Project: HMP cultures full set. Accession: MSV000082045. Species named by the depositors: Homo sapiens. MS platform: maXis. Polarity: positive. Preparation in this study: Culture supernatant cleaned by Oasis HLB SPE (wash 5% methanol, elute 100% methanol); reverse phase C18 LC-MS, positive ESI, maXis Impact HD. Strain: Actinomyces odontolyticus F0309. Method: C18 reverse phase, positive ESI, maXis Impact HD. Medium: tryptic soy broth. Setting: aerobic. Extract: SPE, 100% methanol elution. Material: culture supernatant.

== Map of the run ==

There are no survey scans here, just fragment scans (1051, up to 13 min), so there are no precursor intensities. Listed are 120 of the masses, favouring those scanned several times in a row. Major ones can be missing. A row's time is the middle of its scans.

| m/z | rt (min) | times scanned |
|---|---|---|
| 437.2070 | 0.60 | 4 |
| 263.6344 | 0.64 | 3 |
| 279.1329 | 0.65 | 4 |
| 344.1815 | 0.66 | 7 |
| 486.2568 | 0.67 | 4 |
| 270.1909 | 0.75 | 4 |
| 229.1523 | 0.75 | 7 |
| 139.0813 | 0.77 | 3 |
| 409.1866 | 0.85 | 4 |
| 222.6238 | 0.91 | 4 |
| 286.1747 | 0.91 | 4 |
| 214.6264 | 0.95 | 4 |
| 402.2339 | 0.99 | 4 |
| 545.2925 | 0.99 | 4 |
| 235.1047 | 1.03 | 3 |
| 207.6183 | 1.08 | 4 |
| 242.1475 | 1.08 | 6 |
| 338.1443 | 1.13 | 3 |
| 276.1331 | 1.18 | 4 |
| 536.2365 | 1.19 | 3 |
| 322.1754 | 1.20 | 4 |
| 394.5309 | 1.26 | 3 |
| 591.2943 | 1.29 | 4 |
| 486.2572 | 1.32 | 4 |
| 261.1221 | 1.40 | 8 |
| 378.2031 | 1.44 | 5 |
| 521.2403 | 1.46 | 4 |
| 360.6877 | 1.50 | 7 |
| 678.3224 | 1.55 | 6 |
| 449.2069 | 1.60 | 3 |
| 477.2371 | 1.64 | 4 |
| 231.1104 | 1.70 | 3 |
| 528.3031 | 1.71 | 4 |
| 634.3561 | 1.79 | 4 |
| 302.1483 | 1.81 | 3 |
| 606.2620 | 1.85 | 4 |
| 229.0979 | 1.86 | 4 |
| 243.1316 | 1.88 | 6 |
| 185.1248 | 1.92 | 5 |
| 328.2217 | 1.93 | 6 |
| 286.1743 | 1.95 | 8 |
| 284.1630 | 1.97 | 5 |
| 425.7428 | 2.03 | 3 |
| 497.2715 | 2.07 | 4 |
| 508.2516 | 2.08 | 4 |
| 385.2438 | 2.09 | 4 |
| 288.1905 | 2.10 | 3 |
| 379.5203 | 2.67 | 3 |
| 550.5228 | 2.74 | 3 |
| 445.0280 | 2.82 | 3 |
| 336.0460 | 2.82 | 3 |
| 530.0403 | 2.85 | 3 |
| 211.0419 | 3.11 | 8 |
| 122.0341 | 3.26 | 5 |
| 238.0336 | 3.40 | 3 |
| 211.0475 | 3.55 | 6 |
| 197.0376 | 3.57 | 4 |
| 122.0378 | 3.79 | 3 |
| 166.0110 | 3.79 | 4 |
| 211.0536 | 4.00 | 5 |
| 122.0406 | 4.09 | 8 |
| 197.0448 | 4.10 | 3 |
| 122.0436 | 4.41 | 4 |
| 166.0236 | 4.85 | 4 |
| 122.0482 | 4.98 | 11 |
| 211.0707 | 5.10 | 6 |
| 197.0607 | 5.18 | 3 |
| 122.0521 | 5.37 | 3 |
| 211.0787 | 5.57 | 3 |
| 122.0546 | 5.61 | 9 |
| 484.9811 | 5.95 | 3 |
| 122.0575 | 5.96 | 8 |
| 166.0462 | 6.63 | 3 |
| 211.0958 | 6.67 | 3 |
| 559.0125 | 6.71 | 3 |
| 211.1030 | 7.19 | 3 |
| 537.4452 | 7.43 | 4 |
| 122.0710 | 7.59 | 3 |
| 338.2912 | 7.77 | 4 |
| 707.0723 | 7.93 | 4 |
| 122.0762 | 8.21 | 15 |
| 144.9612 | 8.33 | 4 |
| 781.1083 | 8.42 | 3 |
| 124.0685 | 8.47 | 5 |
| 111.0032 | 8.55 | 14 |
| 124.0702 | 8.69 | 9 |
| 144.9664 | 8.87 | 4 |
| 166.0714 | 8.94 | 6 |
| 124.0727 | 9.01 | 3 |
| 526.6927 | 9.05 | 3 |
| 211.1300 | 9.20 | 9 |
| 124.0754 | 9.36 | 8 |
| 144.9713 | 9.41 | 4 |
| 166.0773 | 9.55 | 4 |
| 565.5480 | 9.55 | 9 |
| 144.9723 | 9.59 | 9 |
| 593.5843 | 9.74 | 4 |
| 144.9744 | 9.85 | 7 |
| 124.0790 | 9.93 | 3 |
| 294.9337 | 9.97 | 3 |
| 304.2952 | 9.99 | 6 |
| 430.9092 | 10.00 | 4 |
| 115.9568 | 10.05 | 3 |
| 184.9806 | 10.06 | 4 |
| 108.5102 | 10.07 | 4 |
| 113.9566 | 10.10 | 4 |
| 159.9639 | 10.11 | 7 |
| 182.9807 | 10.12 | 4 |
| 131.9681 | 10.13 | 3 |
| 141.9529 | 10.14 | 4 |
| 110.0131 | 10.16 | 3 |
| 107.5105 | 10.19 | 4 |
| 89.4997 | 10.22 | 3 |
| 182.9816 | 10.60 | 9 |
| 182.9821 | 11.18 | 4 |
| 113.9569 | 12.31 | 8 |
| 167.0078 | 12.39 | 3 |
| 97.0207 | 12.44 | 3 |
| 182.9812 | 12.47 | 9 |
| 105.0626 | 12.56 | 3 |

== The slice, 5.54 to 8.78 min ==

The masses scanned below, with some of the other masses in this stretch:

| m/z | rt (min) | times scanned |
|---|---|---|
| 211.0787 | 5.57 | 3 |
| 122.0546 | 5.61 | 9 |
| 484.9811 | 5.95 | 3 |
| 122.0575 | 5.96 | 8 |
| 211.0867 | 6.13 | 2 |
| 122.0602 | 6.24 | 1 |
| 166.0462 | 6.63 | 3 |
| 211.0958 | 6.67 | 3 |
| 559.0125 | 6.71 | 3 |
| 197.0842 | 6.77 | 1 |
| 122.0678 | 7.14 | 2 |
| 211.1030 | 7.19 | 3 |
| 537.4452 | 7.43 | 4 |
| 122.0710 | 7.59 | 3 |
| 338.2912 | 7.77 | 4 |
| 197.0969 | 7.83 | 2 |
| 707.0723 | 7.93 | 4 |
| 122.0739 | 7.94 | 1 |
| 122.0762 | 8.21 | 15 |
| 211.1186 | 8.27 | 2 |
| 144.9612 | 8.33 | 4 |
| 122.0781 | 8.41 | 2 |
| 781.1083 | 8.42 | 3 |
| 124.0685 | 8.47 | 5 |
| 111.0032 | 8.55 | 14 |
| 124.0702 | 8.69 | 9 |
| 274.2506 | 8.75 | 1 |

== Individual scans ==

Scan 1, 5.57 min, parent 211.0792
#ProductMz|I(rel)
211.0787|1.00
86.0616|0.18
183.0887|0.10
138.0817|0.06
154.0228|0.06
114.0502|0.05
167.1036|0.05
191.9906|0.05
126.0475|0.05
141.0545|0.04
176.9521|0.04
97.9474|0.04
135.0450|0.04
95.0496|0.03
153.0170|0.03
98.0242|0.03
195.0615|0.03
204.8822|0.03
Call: Low-mass fragments fit 98.0242 C4H4NO2+, 95.0496 C6H7O+.

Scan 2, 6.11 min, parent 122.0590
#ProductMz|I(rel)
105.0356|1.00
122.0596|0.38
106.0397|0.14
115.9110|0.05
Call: Tentative composition C7H8NO+. This scan alone may not settle the call.

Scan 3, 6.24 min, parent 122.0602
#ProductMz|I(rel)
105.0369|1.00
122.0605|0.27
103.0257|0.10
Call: The ion is C7H8NO+.

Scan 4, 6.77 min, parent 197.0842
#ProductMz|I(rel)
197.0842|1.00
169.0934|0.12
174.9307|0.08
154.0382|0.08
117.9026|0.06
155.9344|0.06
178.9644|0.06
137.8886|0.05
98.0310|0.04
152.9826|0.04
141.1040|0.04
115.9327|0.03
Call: Tentative composition C10H14ClN2+.

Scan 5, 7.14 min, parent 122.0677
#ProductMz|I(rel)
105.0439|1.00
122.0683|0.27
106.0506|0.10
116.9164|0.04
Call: Tentative composition CH8N5O2+.

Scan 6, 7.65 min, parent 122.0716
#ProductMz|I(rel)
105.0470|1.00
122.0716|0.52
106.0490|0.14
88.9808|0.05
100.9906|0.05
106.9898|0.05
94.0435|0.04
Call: Ion C6H8N3+, likely [M+H]+ of C6H7N3; structure open.

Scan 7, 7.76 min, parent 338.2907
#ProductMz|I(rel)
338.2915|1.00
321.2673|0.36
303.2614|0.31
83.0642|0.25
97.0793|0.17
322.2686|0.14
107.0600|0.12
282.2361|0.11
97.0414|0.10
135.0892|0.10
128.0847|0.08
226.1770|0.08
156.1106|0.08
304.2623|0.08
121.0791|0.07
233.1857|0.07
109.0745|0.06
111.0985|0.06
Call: Low-mass fragments fit 107.0600 C6H7N2+.

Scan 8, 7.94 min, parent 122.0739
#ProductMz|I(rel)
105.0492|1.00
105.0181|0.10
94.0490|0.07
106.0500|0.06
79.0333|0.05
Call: Tentative composition C3H12N3S+. This scan alone may not settle the call.

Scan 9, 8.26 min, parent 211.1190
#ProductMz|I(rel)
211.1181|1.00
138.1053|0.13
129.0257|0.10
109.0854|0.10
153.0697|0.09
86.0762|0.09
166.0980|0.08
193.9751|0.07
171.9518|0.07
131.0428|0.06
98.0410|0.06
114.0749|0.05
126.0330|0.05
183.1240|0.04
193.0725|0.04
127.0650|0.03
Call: Mass differences fit CO to 183.1240, CH3NO to 166.0980.

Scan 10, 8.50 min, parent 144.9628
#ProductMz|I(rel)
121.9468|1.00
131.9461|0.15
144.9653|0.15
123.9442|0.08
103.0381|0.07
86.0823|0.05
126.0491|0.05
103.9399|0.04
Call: Reads as inorganic or metal-containing ion.

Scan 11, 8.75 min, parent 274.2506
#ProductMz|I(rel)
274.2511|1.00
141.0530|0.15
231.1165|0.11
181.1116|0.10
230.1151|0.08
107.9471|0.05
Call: Tentative composition C19H32N+. This scan alone may not settle the call.

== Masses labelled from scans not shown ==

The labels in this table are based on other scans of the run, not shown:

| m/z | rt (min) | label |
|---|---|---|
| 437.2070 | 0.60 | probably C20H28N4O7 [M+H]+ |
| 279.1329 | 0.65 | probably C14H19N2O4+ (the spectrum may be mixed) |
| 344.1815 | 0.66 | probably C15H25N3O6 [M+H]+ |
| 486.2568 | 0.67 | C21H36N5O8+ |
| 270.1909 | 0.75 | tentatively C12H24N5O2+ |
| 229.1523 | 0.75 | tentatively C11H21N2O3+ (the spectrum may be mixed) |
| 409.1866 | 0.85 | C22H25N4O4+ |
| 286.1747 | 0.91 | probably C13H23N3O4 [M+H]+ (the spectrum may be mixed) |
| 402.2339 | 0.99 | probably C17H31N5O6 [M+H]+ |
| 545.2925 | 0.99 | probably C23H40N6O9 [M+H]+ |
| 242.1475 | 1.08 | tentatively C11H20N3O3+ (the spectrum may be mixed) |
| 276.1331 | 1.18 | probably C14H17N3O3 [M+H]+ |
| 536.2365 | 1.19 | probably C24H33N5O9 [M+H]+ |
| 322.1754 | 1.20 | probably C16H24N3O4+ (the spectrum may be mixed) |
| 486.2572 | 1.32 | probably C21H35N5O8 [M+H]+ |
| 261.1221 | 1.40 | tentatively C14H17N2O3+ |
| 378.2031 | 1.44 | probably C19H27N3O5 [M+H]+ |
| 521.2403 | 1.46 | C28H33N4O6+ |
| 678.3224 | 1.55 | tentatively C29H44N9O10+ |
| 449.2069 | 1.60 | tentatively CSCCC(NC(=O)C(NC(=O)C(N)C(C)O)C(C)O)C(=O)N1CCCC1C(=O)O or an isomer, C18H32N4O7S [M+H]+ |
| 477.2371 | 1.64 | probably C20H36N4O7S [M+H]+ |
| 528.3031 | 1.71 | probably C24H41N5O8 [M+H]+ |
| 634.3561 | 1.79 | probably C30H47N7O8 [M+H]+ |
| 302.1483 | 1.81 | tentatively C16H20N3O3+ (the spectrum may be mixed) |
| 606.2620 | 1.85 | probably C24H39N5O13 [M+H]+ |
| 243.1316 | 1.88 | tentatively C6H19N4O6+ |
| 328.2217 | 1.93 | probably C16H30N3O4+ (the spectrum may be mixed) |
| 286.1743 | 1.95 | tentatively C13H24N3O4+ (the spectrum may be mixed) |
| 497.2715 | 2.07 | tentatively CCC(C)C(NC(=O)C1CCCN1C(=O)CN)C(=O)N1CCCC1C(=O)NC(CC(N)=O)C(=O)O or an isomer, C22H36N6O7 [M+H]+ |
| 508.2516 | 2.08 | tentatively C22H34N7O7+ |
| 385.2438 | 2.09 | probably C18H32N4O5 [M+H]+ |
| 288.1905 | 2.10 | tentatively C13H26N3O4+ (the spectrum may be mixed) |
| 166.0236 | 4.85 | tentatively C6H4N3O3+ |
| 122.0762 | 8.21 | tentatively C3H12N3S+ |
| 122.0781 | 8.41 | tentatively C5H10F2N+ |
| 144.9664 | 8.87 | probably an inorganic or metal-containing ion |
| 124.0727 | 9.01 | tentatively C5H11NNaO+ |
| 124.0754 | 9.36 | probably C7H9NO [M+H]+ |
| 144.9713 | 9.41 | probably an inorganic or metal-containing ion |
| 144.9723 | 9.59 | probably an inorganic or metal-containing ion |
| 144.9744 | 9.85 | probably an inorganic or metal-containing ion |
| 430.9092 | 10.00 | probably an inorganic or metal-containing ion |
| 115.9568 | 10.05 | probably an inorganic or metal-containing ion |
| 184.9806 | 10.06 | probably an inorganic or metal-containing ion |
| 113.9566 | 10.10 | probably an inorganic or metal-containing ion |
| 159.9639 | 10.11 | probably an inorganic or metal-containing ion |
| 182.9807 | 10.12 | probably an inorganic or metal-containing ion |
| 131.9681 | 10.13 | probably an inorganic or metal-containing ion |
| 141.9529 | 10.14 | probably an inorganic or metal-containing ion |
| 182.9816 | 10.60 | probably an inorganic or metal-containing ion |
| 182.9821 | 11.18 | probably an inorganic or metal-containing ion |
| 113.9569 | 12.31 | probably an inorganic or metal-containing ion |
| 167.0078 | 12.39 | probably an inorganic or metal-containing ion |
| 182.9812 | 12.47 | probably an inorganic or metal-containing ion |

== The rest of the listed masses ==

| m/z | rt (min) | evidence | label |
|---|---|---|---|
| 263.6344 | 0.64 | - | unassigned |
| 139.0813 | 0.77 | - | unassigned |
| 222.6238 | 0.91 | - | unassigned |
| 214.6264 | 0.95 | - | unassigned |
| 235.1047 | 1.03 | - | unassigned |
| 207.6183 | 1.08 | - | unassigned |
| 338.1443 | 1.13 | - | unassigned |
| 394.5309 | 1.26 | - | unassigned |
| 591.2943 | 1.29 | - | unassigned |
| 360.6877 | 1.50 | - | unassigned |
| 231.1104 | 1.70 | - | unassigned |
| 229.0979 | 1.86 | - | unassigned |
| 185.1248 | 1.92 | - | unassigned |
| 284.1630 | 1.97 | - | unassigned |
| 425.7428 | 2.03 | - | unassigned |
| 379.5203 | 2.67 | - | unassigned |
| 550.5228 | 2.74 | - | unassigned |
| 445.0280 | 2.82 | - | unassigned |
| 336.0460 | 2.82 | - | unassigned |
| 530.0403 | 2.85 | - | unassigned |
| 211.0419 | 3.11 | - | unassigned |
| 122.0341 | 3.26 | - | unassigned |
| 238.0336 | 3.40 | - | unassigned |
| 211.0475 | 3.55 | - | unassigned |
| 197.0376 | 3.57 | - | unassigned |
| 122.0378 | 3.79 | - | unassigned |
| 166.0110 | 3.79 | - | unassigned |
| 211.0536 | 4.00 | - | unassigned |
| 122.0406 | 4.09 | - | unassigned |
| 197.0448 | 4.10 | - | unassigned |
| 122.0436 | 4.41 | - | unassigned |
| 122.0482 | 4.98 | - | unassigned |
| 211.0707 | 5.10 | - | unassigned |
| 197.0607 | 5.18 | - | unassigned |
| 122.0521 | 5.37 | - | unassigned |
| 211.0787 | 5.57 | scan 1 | unassigned |
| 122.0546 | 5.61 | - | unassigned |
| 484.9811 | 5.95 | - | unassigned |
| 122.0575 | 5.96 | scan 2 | tentatively C7H8NO+ |
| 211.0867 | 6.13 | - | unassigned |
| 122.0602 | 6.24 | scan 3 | probably C7H8NO+ |
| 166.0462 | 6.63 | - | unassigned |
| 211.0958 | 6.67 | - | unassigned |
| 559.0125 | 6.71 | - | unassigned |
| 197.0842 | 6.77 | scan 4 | tentatively C10H14ClN2+ |
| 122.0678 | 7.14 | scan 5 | tentatively CH8N5O2+ |
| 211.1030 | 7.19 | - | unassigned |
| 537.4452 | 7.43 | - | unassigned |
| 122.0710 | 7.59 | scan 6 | probably C6H7N3 [M+H]+ |
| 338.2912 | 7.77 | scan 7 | unassigned |
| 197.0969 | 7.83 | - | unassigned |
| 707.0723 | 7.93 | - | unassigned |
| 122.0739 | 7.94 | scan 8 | tentatively C3H12N3S+ |
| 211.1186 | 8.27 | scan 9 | unassigned |
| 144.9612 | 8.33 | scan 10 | probably an inorganic or metal-containing ion |
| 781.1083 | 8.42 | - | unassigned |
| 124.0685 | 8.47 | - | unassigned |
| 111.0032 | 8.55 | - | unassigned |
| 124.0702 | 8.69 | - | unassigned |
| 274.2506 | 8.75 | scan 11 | tentatively C19H32N+ |
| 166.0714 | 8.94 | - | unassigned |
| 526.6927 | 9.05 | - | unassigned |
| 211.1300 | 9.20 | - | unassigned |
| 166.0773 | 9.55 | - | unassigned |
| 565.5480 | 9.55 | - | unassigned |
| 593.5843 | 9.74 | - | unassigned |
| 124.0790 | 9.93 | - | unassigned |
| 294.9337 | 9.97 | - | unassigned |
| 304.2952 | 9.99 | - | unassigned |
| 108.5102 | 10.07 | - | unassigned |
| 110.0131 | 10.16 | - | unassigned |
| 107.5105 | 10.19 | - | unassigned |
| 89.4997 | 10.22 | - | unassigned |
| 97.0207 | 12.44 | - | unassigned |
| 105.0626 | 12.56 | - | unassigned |